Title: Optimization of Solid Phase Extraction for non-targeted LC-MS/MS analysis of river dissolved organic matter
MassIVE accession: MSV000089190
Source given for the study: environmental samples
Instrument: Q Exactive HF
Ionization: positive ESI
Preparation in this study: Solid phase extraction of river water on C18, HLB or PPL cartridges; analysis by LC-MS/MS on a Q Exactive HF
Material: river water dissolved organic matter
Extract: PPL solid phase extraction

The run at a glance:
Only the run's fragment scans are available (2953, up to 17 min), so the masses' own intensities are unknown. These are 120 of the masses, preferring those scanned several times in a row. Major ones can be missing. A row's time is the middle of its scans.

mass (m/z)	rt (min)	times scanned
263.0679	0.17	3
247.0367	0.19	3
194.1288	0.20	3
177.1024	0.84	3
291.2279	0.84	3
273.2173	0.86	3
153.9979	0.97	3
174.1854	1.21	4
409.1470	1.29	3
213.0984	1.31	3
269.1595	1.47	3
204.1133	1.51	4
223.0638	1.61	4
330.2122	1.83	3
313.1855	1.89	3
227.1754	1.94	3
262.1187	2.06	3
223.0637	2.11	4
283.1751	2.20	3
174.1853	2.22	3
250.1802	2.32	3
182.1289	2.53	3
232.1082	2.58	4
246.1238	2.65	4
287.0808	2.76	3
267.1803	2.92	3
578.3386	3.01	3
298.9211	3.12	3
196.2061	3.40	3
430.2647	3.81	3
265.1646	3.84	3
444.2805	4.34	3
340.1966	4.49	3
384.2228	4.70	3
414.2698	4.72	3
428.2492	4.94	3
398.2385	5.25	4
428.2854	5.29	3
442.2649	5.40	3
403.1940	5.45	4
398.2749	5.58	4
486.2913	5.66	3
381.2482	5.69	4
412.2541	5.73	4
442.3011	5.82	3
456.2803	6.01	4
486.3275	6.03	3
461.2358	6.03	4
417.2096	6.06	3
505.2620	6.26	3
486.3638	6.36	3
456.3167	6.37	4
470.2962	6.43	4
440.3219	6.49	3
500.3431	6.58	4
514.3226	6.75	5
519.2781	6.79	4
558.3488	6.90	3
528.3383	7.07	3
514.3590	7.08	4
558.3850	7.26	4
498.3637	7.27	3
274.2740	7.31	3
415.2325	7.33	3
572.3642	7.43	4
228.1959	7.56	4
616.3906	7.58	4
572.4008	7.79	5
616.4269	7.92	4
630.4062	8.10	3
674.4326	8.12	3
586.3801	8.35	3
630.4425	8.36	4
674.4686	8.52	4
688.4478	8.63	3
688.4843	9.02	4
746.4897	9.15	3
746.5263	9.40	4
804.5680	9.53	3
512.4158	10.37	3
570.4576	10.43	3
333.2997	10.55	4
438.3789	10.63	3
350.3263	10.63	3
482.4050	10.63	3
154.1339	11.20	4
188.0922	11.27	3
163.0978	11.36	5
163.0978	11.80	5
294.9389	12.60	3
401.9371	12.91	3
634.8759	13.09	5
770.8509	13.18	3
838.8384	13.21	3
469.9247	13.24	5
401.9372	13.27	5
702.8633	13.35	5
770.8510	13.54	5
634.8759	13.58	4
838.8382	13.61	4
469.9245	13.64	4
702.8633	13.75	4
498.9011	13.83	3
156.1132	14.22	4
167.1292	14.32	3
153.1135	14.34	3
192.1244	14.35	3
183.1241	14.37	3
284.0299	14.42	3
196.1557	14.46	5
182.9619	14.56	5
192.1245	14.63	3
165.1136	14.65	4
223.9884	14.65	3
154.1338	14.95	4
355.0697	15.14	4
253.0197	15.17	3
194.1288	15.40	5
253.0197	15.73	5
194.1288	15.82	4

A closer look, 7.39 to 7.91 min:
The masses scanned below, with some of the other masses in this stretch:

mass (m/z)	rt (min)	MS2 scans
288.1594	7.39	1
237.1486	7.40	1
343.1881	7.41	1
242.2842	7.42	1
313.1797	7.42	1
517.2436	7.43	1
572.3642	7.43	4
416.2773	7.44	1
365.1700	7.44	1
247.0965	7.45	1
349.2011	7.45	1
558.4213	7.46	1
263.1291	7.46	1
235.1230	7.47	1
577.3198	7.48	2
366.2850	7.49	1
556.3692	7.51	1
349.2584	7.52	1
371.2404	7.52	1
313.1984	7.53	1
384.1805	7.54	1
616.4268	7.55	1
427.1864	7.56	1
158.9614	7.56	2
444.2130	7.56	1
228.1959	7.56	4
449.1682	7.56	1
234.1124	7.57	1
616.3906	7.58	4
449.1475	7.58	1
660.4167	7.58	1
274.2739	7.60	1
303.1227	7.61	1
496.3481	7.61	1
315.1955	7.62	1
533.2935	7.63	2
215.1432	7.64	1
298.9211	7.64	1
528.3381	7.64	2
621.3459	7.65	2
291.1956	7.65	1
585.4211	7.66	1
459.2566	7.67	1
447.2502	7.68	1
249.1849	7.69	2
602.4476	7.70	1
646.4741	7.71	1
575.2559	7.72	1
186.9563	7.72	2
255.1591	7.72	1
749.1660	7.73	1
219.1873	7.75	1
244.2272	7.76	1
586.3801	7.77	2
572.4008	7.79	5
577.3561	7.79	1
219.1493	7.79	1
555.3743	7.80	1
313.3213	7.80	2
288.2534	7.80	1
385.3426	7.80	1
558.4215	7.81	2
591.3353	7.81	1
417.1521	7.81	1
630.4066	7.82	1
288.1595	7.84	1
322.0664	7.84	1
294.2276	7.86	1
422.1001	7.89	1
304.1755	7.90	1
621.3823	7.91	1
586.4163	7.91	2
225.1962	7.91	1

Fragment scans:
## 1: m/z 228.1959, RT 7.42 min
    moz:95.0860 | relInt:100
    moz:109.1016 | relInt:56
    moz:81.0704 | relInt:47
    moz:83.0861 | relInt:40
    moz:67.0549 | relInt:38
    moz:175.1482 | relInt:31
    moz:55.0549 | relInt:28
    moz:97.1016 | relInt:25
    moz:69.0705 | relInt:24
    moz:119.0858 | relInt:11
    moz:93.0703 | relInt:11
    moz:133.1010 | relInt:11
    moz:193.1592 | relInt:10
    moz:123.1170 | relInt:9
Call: Composition C13H26NO2+; not identified further. Class: Fatty Acyls.
Fragment ions:
- 55.0549: C4H7+ (C9H19NO2 lost)
- 67.0549: C5H7+ (C8H19NO2 lost)
- 69.0705: C5H9+ (C8H17NO2 lost)
- 81.0704: C6H9+ (C7H17NO2 lost)
- 83.0861: C6H11+ (C7H15NO2 lost)
- 93.0703: C7H9+
- 95.0860: C7H11+ (C6H15NO2 lost)
- 97.1016: C7H13+ (C6H13NO2 lost)
- 109.1016: C8H13+ (C5H13NO2 lost)
- 119.0858: C9H11+
- 123.1170: C9H15+ (C4H11NO2 lost)
- 133.1010: C10H13+
- 175.1482: C13H19+ (2 H2O + NH3 lost)
- 193.1592: C13H21O+ (H2O + NH3 lost)

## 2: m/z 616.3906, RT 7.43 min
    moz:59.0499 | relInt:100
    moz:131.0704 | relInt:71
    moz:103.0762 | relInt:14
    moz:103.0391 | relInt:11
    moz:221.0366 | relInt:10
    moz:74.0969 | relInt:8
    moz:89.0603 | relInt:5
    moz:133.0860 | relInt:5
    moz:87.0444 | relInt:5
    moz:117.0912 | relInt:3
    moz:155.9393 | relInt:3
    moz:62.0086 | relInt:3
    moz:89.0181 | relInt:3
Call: Likely formula C28H54O13 ([M+NH4]+, ion C28H58NO13+). Class: Carboxylic acids and derivatives.
Fragment ions:
- 59.0499: C3H7O+
- 87.0444: C4H7O2+
- 89.0603: C4H9O2+
- 103.0391: C4H7O3+
- 103.0762: C5H11O2+
- 131.0704: C6H11O3+
- 133.0860: C6H13O3+
Chance of each structure for C28H54O13 [M+NH4]+:
- 0.12 CC(C)(C)OC(=O)COCCOCCOCCOCCOCCOCCOCCOCCOCC(=O)OC(C)(C)C
- 0.88 not listed

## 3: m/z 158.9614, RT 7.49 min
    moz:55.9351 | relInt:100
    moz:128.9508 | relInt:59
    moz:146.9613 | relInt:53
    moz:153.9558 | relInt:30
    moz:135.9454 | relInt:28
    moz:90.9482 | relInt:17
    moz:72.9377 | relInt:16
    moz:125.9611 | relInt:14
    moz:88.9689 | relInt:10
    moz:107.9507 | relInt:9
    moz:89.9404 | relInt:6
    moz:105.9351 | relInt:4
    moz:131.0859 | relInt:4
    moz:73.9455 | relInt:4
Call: Likely salt cluster ion.

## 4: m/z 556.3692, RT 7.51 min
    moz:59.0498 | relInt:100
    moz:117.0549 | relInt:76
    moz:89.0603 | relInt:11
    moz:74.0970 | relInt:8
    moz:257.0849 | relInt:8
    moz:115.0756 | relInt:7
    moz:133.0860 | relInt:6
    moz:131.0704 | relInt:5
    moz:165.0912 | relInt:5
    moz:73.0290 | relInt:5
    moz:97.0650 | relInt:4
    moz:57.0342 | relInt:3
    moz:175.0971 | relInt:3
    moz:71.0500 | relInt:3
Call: Likely formula C26H50O11 ([M+NH4]+, ion C26H54NO11+).
Fragment ions:
- 59.0498: C3H7O+
- 73.0290: C3H5O2+
- 89.0603: C4H9O2+
- 115.0756: C6H11O2+
- 117.0549: C5H9O3+
- 131.0704: C6H11O3+
- 133.0860: C6H13O3+
- 165.0912: C10H13O2+

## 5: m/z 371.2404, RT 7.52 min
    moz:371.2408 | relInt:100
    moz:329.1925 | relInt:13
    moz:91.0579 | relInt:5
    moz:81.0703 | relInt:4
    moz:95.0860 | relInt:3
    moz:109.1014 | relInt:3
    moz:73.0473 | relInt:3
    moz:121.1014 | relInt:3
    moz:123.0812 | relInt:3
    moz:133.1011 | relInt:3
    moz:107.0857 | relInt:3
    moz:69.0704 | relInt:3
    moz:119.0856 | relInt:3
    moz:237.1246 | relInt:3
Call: Likely formula C18H36O6 ([M+Na]+, ion C18H36NaO6+). Another ion of the same compound would help confirm this.
Fragment ions:
- 69.0704: C5H9+
- 81.0703: C6H9+
- 95.0860: C7H11+
- 107.0857: C8H11+
- 109.1014: C8H13+
- 119.0856: C9H11+
- 121.1014: C9H13+
- 123.0812: C8H11O+
- 133.1011: C10H13+
- 371.2408: precursor

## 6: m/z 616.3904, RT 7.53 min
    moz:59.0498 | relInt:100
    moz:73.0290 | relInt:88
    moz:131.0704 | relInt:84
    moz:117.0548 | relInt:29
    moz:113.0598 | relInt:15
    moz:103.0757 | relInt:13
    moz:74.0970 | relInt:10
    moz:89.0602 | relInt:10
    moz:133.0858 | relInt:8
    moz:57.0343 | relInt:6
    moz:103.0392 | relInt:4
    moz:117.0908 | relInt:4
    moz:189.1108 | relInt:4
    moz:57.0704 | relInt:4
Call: Likely formula C28H54O13 ([M+NH4]+, ion C28H58NO13+).
Fragment ions:
- 57.0343: C3H5O+
- 59.0498: C3H7O+
- 73.0290: C3H5O2+
- 89.0602: C4H9O2+
- 103.0392: C4H7O3+
- 103.0757: C5H11O2+
- 113.0598: C6H9O2+
- 117.0548: C5H9O3+
- 117.0908: C6H13O2+
- 131.0704: C6H11O3+
- 133.0858: C6H13O3+
Chance of each structure for C28H54O13 [M+NH4]+:
- 0.24 CCOC(=O)CCOCCOCCOCCOCCOCCOCCOCCOCCOCCC(=O)OC(C)(C)C
- 0.76 not listed

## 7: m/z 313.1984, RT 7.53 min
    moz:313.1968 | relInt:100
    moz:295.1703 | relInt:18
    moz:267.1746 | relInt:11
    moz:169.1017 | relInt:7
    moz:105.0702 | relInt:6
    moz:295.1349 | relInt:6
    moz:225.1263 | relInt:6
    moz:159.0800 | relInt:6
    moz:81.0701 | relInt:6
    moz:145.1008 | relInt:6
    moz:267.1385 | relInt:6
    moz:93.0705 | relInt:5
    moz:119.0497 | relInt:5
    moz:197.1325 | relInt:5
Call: Fragments with one fitting formula: 169.1017 C13H13+, 105.0702 C8H9+, 81.0701 C6H9+. Formula: undetermined. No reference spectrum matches.

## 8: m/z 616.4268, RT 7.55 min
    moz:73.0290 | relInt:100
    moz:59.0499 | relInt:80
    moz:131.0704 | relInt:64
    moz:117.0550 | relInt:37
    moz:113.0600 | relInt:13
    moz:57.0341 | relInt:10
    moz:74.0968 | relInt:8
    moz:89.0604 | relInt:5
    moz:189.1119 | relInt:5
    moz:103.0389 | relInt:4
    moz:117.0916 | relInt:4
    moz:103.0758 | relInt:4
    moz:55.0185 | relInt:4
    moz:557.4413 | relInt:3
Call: Likely formula C29H58O12 ([M+NH4]+, ion C29H62NO12+).
Fragment ions:
- 57.0341: C3H5O+
- 59.0499: C3H7O+
- 73.0290: C3H5O2+
- 89.0604: C4H9O2+
- 103.0389: C4H7O3+
- 113.0600: C6H9O2+
- 117.0550: C5H9O3+
- 131.0704: C6H11O3+
- 189.1119: C9H17O4+

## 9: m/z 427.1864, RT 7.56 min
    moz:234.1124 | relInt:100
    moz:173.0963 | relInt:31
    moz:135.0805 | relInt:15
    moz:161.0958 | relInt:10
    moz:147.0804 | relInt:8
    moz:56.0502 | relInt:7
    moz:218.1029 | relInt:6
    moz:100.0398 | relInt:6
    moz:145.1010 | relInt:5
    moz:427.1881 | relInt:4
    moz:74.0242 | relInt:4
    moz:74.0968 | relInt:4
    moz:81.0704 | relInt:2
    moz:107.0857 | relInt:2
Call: Tentatively CC(C)(c1ccc(OCC2CNC(=O)O2)cc1)c1ccc(OCC2CNC(=O)O2)cc1 (C23H26N2O6, [M+H]+).
Fragment ions:
- 56.0502: C3H6N+
- 100.0398: C4H6NO2+
- 135.0805: C9H11O+
- 145.1010: C11H13+
- 147.0804: C10H11O+
- 161.0958: C11H13O+
- 173.0963: C12H13O+
- 218.1029: C9H16NO5+
- 234.1124: C13H16NO3+ (C10H11NO3 lost)
- 427.1881: precursor
Chance of each structure for C23H26N2O6 [M+H]+:
- 0.54 CC(C)(c1ccc(OCC2CNC(=O)O2)cc1)c1ccc(OCC2CNC(=O)O2)cc1
- 0.46 not listed

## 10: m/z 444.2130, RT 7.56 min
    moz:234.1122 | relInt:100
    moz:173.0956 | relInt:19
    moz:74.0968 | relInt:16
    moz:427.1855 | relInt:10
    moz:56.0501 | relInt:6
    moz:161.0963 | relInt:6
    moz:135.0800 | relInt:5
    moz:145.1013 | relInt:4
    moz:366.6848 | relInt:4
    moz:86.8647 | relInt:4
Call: Appears at about the same time as scan 9, and the two masses fit one molecule, C23H26N2O6, as [M+H]+ there and [M+NH4]+ here. Likely CC(C)(c1ccc(OCC2CNC(=O)O2)cc1)c1ccc(OCC2CNC(=O)O2)cc1 (C23H26N2O6, [M+NH4]+). Class: Benzene and substituted derivatives.
Fragment ions:
- 56.0501: C3H6N+
- 74.0968: C4H12N+
- 135.0800: C9H11O+
- 161.0963: C11H13O+
- 173.0956: C12H13O+
- 234.1122: C13H16NO3+ (*C(C)(C)c1ccc(OCC2CNC(=O)O2)cc1)
Chance of each structure for C23H26N2O6 [M+NH4]+:
- 0.71 CC(C)(c1ccc(OCC2CNC(=O)O2)cc1)c1ccc(OCC2CNC(=O)O2)cc1
- 0.29 not listed

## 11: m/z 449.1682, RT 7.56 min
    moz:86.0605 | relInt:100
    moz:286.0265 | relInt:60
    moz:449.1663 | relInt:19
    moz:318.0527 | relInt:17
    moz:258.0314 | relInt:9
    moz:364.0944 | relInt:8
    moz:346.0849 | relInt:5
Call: Elutes with scan 10, and the two masses fit one molecule, C23H26N2O6, as [M+NH4]+ there and [M+Na]+ here. Tentatively CC(C)(c1ccc(OCC2CNC(=O)O2)cc1)c1ccc(OCC2CNC(=O)O2)cc1 (C23H26N2O6, [M+Na]+). Another ion of the same compound would help confirm this.
Fragment ions:
- 86.0605: C4H8NO+
- 449.1663: precursor

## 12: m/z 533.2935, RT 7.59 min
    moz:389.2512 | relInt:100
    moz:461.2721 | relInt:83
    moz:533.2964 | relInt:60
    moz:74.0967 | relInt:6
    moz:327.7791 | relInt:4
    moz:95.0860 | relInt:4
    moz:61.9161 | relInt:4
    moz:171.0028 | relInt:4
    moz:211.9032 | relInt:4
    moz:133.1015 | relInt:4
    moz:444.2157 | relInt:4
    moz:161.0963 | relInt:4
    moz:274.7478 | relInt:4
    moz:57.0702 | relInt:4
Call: Likely formula C24H46O11 ([M+Na]+, ion C24H46NaO11+).
Fragment ions:
- 95.0860: C7H11+
- 133.1015: C10H13+
- 389.2512: C18H38NaO7+ (C6H8O4 lost)
- 461.2721: C21H42NaO9+ (C3H4O2 lost)
- 533.2964: precursor

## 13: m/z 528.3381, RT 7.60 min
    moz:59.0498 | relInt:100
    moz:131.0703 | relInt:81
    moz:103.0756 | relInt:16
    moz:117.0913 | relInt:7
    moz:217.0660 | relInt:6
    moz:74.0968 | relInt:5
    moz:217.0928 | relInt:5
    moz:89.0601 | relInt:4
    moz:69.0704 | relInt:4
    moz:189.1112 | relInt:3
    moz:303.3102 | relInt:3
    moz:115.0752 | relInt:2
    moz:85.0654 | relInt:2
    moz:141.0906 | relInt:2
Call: Comes out with scan 12, and together they fit one molecule, C24H46O11, as [M+Na]+ there and [M+NH4]+ here. The ion is then C24H50NO11+.
Fragment ions:
- 59.0498: C3H7O+
- 103.0756: C5H11O2+
- 117.0913: C6H13O2+
- 131.0703: C6H11O3+
- 217.0660: C16H9O+

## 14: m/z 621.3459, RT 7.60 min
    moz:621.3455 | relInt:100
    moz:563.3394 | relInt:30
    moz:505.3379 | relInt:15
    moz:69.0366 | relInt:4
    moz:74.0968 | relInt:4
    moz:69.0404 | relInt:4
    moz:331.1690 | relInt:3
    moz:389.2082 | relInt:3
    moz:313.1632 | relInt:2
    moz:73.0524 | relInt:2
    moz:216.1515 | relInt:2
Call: Appears at about the same time as scan 2, and together they fit one molecule, C28H54O13, as [M+NH4]+ there and [M+Na]+ here. That would make the ion C28H54NaO13+.
Fragment ions:
- 313.1632: C14H26NaO6+
- 331.1690: C23H23O2+
- 505.3379: C26H49O9+ (C2H5NaO4 lost)
- 563.3394: C26H52NaO11+ (C2H2O2 lost)
- 621.3455: precursor
Chance of each structure for C28H54O13 [M+Na]+:
- 0.15 CCCCCCCCOCCOCCOCCOCCOCCOCCOCCOCCOC(=O)COCC(=O)O (in silico)
- 0.85 not listed

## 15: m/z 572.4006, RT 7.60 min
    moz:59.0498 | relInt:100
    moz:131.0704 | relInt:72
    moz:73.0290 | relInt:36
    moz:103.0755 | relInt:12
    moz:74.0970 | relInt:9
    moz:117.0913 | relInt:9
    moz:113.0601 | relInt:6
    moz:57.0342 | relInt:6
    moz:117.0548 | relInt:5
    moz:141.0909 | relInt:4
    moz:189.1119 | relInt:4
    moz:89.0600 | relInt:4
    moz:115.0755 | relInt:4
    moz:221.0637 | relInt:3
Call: Likely formula C27H54O11 ([M+NH4]+, ion C27H58NO11+).
Fragment ions:
- 57.0342: C3H5O+
- 59.0498: C3H7O+
- 73.0290: C3H5O2+
- 103.0755: C5H11O2+
- 113.0601: C6H9O2+
- 117.0548: C5H9O3+
- 117.0913: C6H13O2+
- 131.0704: C6H11O3+
- 141.0909: C8H13O2+
Chance of each structure for C27H54O11 [M+NH4]+:
- 0.10 CC(O)COC(C)COC(C)COC(C)COC(C)COC(C)COC(C)COC(C)COC(C)C(=O)O (in silico)
- 0.08 CC(O)COC(C)COC(C)COC(C)C(=O)OC(C)COC(C)COC(C)COC(C)COC(C)CO
- 0.07 CC(O)COC(C)COC(C)COC(C)COC(C)COC(C)COC(C)COC(C)COCCC(=O)O
- 0.75 not listed

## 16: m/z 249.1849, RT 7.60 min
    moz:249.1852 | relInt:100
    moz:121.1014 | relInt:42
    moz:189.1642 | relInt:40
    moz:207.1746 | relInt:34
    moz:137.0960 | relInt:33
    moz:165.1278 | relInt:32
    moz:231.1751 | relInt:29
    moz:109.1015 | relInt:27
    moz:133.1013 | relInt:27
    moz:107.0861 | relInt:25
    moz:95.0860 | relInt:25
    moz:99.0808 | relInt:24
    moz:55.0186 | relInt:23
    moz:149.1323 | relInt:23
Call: Composition C16H25O2+; not identified further.
Fragment ions:
- 55.0186: C3H3O+ (C13H22O lost)
- 95.0860: C7H11+ (C9H14O2 lost)
- 99.0808: C6H11O+ (C10H14O lost)
- 107.0861: C8H11+ (C8H14O2 lost)
- 109.1015: C8H13+ (C8H12O2 lost)
- 121.1014: C9H13+ (C7H12O2 lost)
- 133.1013: C10H13+ (C6H12O2 lost)
- 137.0960: C9H13O+ (C7H12O lost)
- 149.1323: C11H17+ (C5H8O2 lost)
- 165.1278: C11H17O+ (C5H8O lost)
- 189.1642: C14H21+ (C2H4O2 lost)
- 207.1746: C14H23O+ (C2H2O lost)
- 231.1751: C16H23O+ (H2O lost)
- 249.1852: precursor

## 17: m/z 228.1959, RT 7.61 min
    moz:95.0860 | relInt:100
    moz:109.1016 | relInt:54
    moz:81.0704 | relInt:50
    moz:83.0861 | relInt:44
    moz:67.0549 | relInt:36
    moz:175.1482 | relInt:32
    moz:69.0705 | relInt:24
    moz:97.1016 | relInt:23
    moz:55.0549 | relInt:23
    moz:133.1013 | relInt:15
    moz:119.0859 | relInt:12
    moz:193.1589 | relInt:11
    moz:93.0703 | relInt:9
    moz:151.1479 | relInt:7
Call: Composition C13H26NO2+; not identified further. Class: Fatty Acyls.
Fragment ions:
- 55.0549: C4H7+ (C9H19NO2 lost)
- 67.0549: C5H7+ (C8H19NO2 lost)
- 69.0705: C5H9+ (C8H17NO2 lost)
- 81.0704: C6H9+ (C7H17NO2 lost)
- 83.0861: C6H11+ (C7H15NO2 lost)
- 93.0703: C7H9+
- 95.0860: C7H11+ (C6H15NO2 lost)
- 97.1016: C7H13+ (C6H13NO2 lost)
- 109.1016: C8H13+ (C5H13NO2 lost)
- 119.0859: C9H11+
- 133.1013: C10H13+
- 151.1479: C11H19+ (C2H7NO2 lost)
- 175.1482: C13H19+ (2 H2O + NH3 lost)
- 193.1589: C13H21O+ (H2O + NH3 lost)

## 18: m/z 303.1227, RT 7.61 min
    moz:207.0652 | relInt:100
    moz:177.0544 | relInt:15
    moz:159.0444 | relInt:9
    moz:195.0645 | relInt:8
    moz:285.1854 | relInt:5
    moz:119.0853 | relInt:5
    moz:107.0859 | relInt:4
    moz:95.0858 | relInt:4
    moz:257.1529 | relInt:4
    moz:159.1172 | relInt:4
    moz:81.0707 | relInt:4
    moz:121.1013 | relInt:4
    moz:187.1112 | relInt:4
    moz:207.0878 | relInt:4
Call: [M+H-H2O]+ of C17H20O6: mycophenolic acid, COc1c(C)c2c(c(O)c1CC=C(C)CCC(=O)O)C(=O)OC2, or an isomer much like it.
Fragment ions:
- 81.0707: C6H9+
- 95.0858: C7H11+
- 107.0859: C8H11+ (C9H8O5 lost)
- 119.0853: C9H11+ (C8H8O5 lost)
- 159.0444: C10H7O2+ (C7H12O3 lost)
- 159.1172: C12H15+ (C5H4O5 lost)
- 177.0544: C10H9O3+ (C7H10O2 lost)
- 195.0645: C10H11O4+ (C7H8O lost)
- 207.0652: C11H11O4+ (C6H8O lost)
Chance of each structure:
- 0.44 mycophenolic acid, COc1c(C)c2c(c(O)c1CC=C(C)CCC(=O)O)C(=O)OC2 as [M+H-H2O]+
- 0.07 COc1c(C)c2c(c(O)c1CC=C(C)C=CC=O)C(=O)OC2 as [M+H]+ (in silico)
- 0.06 COc1c(CC=C(C)CCC(=O)O)c(O)c(C)c2c1C(=O)OC2 as [M+H-H2O]+
- 0.05 COc1c(C)c2c(c3c1CCC(C)(CCC(=O)O)O3)C(=O)OC2 as [M+H-H2O]+
- 0.04 COc1c(C)c2c(c(O)c1CCC1(C)CCC(=O)O1)C(=O)OC2 as [M+H-H2O]+
- 0.34 not listed

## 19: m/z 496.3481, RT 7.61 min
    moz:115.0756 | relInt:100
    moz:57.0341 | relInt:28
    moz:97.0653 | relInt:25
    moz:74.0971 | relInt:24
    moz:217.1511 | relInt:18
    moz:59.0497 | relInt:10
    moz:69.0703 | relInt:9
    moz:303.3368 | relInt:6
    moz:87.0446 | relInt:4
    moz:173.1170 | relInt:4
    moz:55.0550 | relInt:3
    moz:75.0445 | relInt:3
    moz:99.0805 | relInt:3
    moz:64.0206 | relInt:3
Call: Best ion formula, uncertain: C24H50NO9+.
Fragment ions:
- 57.0341: C3H5O+
- 59.0497: C3H7O+
- 69.0703: C5H9+
- 97.0653: C6H9O+
- 115.0756: C6H11O2+

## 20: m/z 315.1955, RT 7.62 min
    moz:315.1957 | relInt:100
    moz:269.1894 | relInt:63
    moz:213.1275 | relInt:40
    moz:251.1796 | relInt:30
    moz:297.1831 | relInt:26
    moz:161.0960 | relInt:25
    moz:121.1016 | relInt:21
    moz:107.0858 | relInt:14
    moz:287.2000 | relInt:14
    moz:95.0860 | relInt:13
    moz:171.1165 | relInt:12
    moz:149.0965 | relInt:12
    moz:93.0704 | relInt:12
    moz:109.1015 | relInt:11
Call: Likely formula C20H26O3 ([M+H]+, ion C20H27O3+). Class: Prenol lipids.
Fragment ions:
- 93.0704: C7H9+
- 95.0860: C7H11+
- 107.0858: C8H11+
- 109.1015: C8H13+
- 121.1016: C9H13+ (C11H14O3 lost)
- 149.0965: C10H13O+ (C10H14O2 lost)
- 161.0960: C11H13O+ (C9H14O2 lost)
- 171.1165: C13H15+ (C7H12O3 lost)
- 213.1275: C15H17O+ (C5H10O2 lost)
- 251.1796: C19H23+ (CH2O2 + H2O lost)
- 287.2000: C19H27O2+ (CO lost)
- 315.1957: precursor

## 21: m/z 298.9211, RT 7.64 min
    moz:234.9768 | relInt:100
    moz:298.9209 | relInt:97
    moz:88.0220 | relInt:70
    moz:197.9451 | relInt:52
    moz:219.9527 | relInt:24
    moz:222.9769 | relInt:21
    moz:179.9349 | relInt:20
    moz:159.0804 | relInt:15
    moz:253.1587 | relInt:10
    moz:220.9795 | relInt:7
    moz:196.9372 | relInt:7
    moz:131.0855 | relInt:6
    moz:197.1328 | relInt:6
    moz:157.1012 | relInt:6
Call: Likely inorganic or metal-containing ion.

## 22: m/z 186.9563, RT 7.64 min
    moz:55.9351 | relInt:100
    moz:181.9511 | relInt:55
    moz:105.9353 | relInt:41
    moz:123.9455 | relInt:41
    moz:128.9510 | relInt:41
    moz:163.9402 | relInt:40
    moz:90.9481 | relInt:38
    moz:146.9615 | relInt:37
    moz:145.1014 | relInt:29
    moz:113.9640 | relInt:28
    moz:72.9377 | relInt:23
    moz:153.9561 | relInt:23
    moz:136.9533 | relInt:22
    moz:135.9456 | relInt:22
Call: Likely inorganic or metal-containing ion.

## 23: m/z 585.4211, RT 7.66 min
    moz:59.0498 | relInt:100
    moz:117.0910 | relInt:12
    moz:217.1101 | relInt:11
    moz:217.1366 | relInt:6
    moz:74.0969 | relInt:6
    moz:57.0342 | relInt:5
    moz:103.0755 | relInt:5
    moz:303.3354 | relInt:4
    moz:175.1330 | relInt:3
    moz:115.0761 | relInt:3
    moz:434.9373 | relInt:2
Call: Best ion formula, uncertain: C29H61O11+. Class: Organooxygen compounds.
Fragment ions:
- 57.0342: C3H5O+
- 59.0498: C3H7O+
- 103.0755: C5H11O2+
- 117.0910: C6H13O2+

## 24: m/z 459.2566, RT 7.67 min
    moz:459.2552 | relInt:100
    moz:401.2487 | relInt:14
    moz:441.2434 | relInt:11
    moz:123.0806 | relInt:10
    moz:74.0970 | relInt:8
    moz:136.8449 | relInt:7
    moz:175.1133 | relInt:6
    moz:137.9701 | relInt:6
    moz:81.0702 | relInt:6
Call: Best ion formula, uncertain: C21H40NaO9+. Another ion of the same compound would help confirm this.

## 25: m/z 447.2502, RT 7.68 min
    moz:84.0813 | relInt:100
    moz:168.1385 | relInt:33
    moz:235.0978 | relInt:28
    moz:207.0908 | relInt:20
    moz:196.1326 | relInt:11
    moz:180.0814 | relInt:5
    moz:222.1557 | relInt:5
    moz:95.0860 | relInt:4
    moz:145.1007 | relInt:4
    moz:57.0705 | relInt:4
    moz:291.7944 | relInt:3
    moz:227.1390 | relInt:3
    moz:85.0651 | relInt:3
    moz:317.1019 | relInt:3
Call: Likely CCCCC(=O)NC1(C(=O)NCc2ccc(-c3ccccc3-c3nn[nH]n3)cc2)CCCC1 (C25H30N6O2, [M+H]+). Class: Benzene and substituted derivatives.
Fragment ions:
- 84.0813: C5H10N+
- 95.0860: C7H11+
- 145.1007: C11H13+
- 168.1385: C10H18NO+ (*C1(NC(=O)CCCC)CCCC1)
- 180.0814: C13H10N+
- 196.1326: C11H18NO2+ (*C(=O)C1(NC(=O)CCCC)CCCC1)
- 235.0978: C14H11N4+ (*Cc1ccc(-c2ccccc2-c2nn[nH]n2)cc1)
Chance of each structure for C25H30N6O2 [M+H]+:
- 0.75 CCCCC(=O)NC1(C(=O)NCc2ccc(-c3ccccc3-c3nn[nH]n3)cc2)CCCC1
- 0.25 not listed

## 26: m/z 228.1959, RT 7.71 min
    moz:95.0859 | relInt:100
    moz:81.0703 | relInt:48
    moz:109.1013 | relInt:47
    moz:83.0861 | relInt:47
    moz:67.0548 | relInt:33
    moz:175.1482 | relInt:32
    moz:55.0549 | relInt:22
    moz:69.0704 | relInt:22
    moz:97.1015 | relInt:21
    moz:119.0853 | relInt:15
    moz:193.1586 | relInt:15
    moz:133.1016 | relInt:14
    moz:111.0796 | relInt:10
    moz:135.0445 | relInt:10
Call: Composition C13H26NO2+; not identified further.
Fragment ions:
- 55.0549: C4H7+ (C9H19NO2 lost)
- 67.0548: C5H7+ (C8H19NO2 lost)
- 69.0704: C5H9+ (C8H17NO2 lost)
- 81.0703: C6H9+ (C7H17NO2 lost)
- 83.0861: C6H11+ (C7H15NO2 lost)
- 95.0859: C7H11+ (C6H15NO2 lost)
- 97.1015: C7H13+ (C6H13NO2 lost)
- 109.1013: C8H13+ (C5H13NO2 lost)
- 111.0796: C7H11O+ (C6H15NO lost)
- 119.0853: C9H11+
- 133.1016: C10H13+
- 175.1482: C13H19+ (2 H2O + NH3 lost)
- 193.1586: C13H21O+ (H2O + NH3 lost)

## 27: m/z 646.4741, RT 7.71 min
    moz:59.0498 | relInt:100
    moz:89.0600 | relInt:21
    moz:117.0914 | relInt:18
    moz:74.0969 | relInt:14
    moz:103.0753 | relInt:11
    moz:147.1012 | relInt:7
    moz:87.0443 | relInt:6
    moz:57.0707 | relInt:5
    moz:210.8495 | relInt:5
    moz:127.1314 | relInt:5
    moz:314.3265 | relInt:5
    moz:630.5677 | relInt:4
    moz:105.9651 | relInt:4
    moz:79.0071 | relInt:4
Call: Likely formula C31H64O12 ([M+NH4]+, ion C31H68NO12+). Class: Organooxygen compounds.
Fragment ions:
- 57.0707: C4H9+
- 59.0498: C3H7O+
- 87.0443: C4H7O2+
- 89.0600: C4H9O2+
- 103.0753: C5H11O2+
- 117.0914: C6H13O2+
- 147.1012: C7H15O3+

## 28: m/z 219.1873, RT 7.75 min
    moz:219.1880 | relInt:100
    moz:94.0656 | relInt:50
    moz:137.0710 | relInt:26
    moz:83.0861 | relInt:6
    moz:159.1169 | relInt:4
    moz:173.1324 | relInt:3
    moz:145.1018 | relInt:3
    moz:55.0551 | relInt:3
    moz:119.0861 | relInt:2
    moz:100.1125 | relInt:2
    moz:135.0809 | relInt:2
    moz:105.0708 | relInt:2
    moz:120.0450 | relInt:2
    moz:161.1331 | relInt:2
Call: Fragments with one fitting formula: 173.1324 C13H17+, 159.1169 C12H15+, 145.1018 C11H13+, 94.0656 C6H8N+, 83.0861 C6H11+. Formula: undetermined. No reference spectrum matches.

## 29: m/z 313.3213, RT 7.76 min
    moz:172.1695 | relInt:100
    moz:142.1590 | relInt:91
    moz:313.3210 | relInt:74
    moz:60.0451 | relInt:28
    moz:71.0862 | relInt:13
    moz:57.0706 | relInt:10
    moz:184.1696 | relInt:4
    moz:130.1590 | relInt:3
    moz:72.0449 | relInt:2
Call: Likely formula C19H40N2O ([M+H]+, ion C19H41N2O+). Class: Carboxylic acids and derivatives.
Fragment ions:
- 57.0706: C4H9+
- 60.0451: C2H6NO+
- 71.0862: C5H11+
- 142.1590: C9H20N+ (C10H21NO lost)
- 172.1695: C10H22NO+ (C9H19N lost)
- 313.3210: precursor
Chance of each structure for C19H40N2O [M+H]+:
- 0.10 CCCCCCCCNCCC(=O)NCCCCCCCC (in silico)
- 0.90 not listed

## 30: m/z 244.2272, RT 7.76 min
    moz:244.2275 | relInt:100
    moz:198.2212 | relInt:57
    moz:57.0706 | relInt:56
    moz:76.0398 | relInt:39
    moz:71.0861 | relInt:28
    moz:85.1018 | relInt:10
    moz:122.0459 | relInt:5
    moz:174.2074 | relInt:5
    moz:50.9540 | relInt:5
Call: [M+H]+ of C14H29NO2; probably 2-(dodecylamino)acetic acid, CCCCCCCCCCCCNCC(=O)O or a near isomer. Class: Carboxylic acids and derivatives.
Fragment ions:
- 57.0706: C4H9+ (C10H21NO2 lost)
- 71.0861: C5H11+ (C9H19NO2 lost)
- 76.0398: C2H6NO2+ (C12H24 lost)
- 85.1018: C6H13+ (C8H17NO2 lost)
- 198.2212: C13H28N+ (CH2O2 lost)
- 244.2275: precursor

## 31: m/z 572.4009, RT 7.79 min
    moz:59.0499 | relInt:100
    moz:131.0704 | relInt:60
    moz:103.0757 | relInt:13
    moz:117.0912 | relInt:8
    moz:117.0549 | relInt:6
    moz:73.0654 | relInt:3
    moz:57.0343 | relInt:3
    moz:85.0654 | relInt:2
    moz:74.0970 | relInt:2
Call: Likely formula C27H54O11 ([M+NH4]+, ion C27H58NO11+).
Fragment ions:
- 59.0499: C3H7O+
- 103.0757: C5H11O2+
- 117.0549: C5H9O3+
- 117.0912: C6H13O2+
- 131.0704: C6H11O3+
Chance of each structure for C27H54O11 [M+NH4]+:
- 0.10 CC(O)COC(C)COC(C)COC(C)COC(C)COC(C)COC(C)COC(C)COC(C)C(=O)O (in silico)
- 0.08 CC(O)COC(C)COC(C)COC(C)C(=O)OC(C)COC(C)COC(C)COC(C)COC(C)CO
- 0.07 CC(O)COC(C)COC(C)COC(C)COC(C)COC(C)COC(C)COC(C)COCCC(=O)O
- 0.75 not listed

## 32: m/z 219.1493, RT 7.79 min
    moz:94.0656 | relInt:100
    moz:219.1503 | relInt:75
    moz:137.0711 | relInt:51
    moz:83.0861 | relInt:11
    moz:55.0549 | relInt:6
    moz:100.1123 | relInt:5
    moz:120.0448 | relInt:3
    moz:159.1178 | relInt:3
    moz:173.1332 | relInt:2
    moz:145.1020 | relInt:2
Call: Likely 1-cyclohexyl-3-phenylurea, O=C(Nc1ccccc1)NC1CCCCC1 (C13H18N2O, [M+H]+). Class: Benzene and substituted derivatives.
Fragment ions:
- 55.0549: C4H7+ (C9H12N2O lost)
- 83.0861: C6H11+ (C7H8N2O lost)
- 94.0656: C6H8N+ (C7H11NO lost)
- 100.1123: C6H14N+ (C7H5NO lost)
- 137.0711: C7H9N2O+ (C6H10 lost)
- 219.1503: precursor
Chance of each structure for C13H18N2O [M+H]+:
- 0.75 1-cyclohexyl-3-phenylurea, O=C(Nc1ccccc1)NC1CCCCC1
- 0.25 not listed

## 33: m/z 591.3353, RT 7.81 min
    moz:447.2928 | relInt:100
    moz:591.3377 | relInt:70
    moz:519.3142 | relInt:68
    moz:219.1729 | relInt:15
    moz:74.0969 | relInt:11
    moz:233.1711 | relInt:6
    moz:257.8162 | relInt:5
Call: Likely formula C27H52O12 ([M+Na]+, ion C27H52NaO12+). Another ion of the same compound would help confirm this.
Fragment ions:
- 219.1729: C13H24NaO+
- 447.2928: C21H44NaO8+ (C6H8O4 lost)
- 519.3142: C24H48NaO10+ (C3H4O2 lost)
- 591.3377: precursor

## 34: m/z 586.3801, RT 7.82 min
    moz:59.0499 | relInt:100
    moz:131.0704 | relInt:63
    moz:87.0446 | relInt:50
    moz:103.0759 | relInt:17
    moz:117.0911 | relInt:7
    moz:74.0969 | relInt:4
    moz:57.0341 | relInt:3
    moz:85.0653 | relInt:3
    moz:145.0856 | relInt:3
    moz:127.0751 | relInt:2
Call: Comes out with scan 33, and the two masses fit one molecule, C27H52O12, as [M+Na]+ there and [M+NH4]+ here. So this ion is probably C27H56NO12+.
Fragment ions:
- 59.0499: C3H7O+
- 87.0446: C4H7O2+
- 103.0759: C5H11O2+
- 117.0911: C6H13O2+
- 131.0704: C6H11O3+

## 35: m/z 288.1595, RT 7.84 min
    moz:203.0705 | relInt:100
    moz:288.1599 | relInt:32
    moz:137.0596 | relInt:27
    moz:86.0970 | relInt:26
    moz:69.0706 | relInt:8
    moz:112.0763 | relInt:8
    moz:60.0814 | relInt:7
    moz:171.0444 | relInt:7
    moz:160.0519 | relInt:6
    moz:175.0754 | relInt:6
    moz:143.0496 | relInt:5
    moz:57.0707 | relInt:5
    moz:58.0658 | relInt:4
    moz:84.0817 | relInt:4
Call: Tentatively Feruperin, COc1cc(C=CC=CC(=O)N2CCCCC2)ccc1O (C17H21NO3, [M+H]+). Class: Phenols.
Fragment ions:
- 57.0707: C4H9+
- 58.0658: C3H8N+
- 60.0814: C3H10N+
- 69.0706: C5H9+
- 86.0970: C5H12N+
- 112.0763: C6H10NO+ (C11H12O2 lost)
- 137.0596: C8H9O2+ (C9H13NO lost)
- 143.0496: C10H7O+ (C7H15NO2 lost)
- 171.0444: C11H7O2+ (C6H15NO lost)
- 175.0754: C11H11O2+ (C6H11NO lost)
- 203.0705: C12H11O3+ (C5H11N lost)
- 288.1599: precursor
Chance of each structure for C17H21NO3 [M+H]+:
- 0.61 Feruperin, COc1cc(C=CC=CC(=O)N2CCCCC2)ccc1O
- 0.03 COc1ccc(C=CC=CC(=O)N2CCCCC2)cc1O (in silico)
- 0.36 not listed

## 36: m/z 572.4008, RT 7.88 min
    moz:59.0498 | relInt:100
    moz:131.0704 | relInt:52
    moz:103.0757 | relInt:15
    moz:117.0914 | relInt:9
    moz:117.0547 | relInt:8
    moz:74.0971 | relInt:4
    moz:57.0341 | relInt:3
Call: Likely formula C27H54O11 ([M+NH4]+, ion C27H58NO11+).
Fragment ions:
- 59.0498: C3H7O+
- 103.0757: C5H11O2+
- 117.0547: C5H9O3+
- 117.0914: C6H13O2+
- 131.0704: C6H11O3+
Chance of each structure for C27H54O11 [M+NH4]+:
- 0.10 CC(O)COC(C)COC(C)COC(C)COC(C)COC(C)COC(C)COC(C)COC(C)C(=O)O (in silico)
- 0.08 CC(O)COC(C)COC(C)COC(C)C(=O)OC(C)COC(C)COC(C)COC(C)COC(C)CO
- 0.07 CC(O)COC(C)COC(C)COC(C)COC(C)COC(C)COC(C)COC(C)COCCC(=O)O
- 0.75 not listed

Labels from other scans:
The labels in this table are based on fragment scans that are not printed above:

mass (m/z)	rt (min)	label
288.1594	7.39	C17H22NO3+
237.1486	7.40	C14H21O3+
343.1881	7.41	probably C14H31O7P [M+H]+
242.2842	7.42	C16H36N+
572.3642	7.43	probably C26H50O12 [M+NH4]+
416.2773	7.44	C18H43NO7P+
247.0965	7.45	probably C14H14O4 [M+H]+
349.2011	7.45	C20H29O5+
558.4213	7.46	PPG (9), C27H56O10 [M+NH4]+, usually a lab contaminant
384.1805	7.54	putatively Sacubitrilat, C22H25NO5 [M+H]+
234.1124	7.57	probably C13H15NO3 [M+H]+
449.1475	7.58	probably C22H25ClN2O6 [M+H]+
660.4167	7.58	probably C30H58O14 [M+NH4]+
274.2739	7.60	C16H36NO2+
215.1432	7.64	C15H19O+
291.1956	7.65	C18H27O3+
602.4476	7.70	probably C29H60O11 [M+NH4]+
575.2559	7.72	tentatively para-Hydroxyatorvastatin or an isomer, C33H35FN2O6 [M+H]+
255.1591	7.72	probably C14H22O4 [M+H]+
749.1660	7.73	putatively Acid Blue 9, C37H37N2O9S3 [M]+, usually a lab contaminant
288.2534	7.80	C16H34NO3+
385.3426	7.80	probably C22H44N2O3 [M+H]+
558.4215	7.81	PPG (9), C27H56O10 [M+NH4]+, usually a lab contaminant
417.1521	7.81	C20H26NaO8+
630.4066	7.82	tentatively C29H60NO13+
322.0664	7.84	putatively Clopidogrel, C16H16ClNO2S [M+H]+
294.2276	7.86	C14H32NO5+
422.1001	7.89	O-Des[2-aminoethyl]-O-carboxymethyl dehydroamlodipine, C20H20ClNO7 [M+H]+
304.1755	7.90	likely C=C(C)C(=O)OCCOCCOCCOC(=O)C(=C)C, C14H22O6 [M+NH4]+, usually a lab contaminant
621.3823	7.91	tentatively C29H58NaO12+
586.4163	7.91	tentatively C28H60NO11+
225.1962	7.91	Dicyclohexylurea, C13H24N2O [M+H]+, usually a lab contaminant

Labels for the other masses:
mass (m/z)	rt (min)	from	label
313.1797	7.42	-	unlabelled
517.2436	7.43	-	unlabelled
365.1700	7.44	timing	probably [M+Na]+ of the molecule that gives 343.1881 (C14H31O7P)
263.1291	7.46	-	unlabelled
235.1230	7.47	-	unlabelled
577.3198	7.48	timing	probably [M+Na]+ of the molecule that gives 572.3642 (C26H50O12)
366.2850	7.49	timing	probably [M+NH4]+ of the molecule that gives 371.2404 (C18H36O6)
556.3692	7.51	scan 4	probably C26H50O11 [M+NH4]+
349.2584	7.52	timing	probably [M+H]+ of the molecule that gives 371.2404 (C18H36O6)
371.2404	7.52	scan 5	probably C18H36O6 [M+Na]+
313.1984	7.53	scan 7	unlabelled
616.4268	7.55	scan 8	probably C29H58O12 [M+NH4]+
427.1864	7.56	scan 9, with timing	probably [M+H]+ of the molecule that gives 444.2130 (C23H26N2O6), usually a lab contaminant
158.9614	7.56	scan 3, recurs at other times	probably a salt cluster ion (perhaps background, or a peak's tail)
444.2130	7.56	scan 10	likely CC(C)(c1ccc(OCC2CNC(=O)O2)cc1)c1ccc(OCC2CNC(=O)O2)cc1, C23H26N2O6 [M+NH4]+, usually a lab contaminant
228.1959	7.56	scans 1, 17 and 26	C13H26NO2+
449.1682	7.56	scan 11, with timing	probably [M+Na]+ of the molecule that gives 444.2130 (C23H26N2O6), usually a lab contaminant
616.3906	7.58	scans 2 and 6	probably C28H54O13 [M+NH4]+
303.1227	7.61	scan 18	mycophenolic acid or an isomer, C17H20O6 [M+H-H2O]+
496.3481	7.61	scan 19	tentatively C24H50NO9+
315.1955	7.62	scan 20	probably C20H26O3 [M+H]+
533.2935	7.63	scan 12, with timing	probably [M+Na]+ of the molecule that gives 528.3381 (C24H46O11)
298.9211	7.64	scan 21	probably an inorganic or metal-containing ion
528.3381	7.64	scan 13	probably C24H46O11 [M+NH4]+
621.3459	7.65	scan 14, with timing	probably [M+Na]+ of the molecule that gives 616.3906 (C28H54O13)
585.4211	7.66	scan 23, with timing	probably [M+H]+ of the molecule that gives 602.4476 (C29H60O11)
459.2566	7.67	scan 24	tentatively C21H40NaO9+
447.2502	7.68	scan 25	likely CCCCC(=O)NC1(C(=O)NCc2ccc(-c3ccccc3-c3nn[nH]n3)cc2)CCCC1, C25H30N6O2 [M+H]+
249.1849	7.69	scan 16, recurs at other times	C16H25O2+ (perhaps background, or a peak's tail)
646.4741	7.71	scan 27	probably C31H64O12 [M+NH4]+
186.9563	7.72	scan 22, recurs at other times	probably an inorganic or metal-containing ion (perhaps background, or a peak's tail)
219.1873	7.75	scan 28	unlabelled
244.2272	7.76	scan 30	likely 2-(dodecylamino)acetic acid or an isomer, C14H29NO2 [M+H]+, usually a lab contaminant
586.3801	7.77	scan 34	probably C27H52O12 [M+NH4]+
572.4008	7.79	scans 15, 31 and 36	probably C27H54O11 [M+NH4]+
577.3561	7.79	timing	probably [M+Na]+ of the molecule that gives 572.4008 (C27H54O11)
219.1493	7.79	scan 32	likely 1-cyclohexyl-3-phenylurea, C13H18N2O [M+H]+
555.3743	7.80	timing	probably [M+H]+ of the molecule that gives 572.4008 (C27H54O11)
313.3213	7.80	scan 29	probably C19H40N2O [M+H]+
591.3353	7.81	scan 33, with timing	probably [M+Na]+ of the molecule that gives 586.3801 (C27H52O12)
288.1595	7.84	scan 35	tentatively Feruperin, C17H21NO3 [M+H]+

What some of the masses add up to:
- At 7.41 min, 2 masses probably come from one molecule, C14H31O7P: 343.1881 [M+H]+ and 365.1700 [M+Na]+.
- At 7.43 min, 2 masses probably come from one molecule, C26H50O12: 572.3642 [M+NH4]+ and 577.3198 [M+Na]+.
- At 7.52 min, 3 masses probably come from one molecule, C18H36O6: 371.2404 [M+Na]+, 349.2584 [M+H]+ and 366.2850 [M+NH4]+.
- At 7.56 min, 3 masses probably come from one molecule, likely CC(C)(c1ccc(OCC2CNC(=O)O2)cc1)c1ccc(OCC2CNC(=O)O2)cc1 (C23H26N2O6), usually a lab contaminant: 444.2130 [M+NH4]+, 427.1864 [M+H]+ and 449.1682 [M+Na]+.
- At 7.58 min, 2 masses probably come from one molecule, C28H54O13: 616.3906 [M+NH4]+ and 621.3459 [M+Na]+.
- At 7.64 min, 2 masses probably come from one molecule, C24H46O11: 528.3381 [M+NH4]+ and 533.2935 [M+Na]+.
- At 7.70 min, 2 masses probably come from one molecule, C29H60O11: 602.4476 [M+NH4]+ and 585.4211 [M+H]+.
- At 7.77 min, 2 masses probably come from one molecule, C27H52O12: 586.3801 [M+NH4]+ and 591.3353 [M+Na]+.
- At 7.79 min, 3 masses probably come from one molecule, C27H54O11: 572.4008 [M+NH4]+, 555.3743 [M+H]+ and 577.3561 [M+Na]+.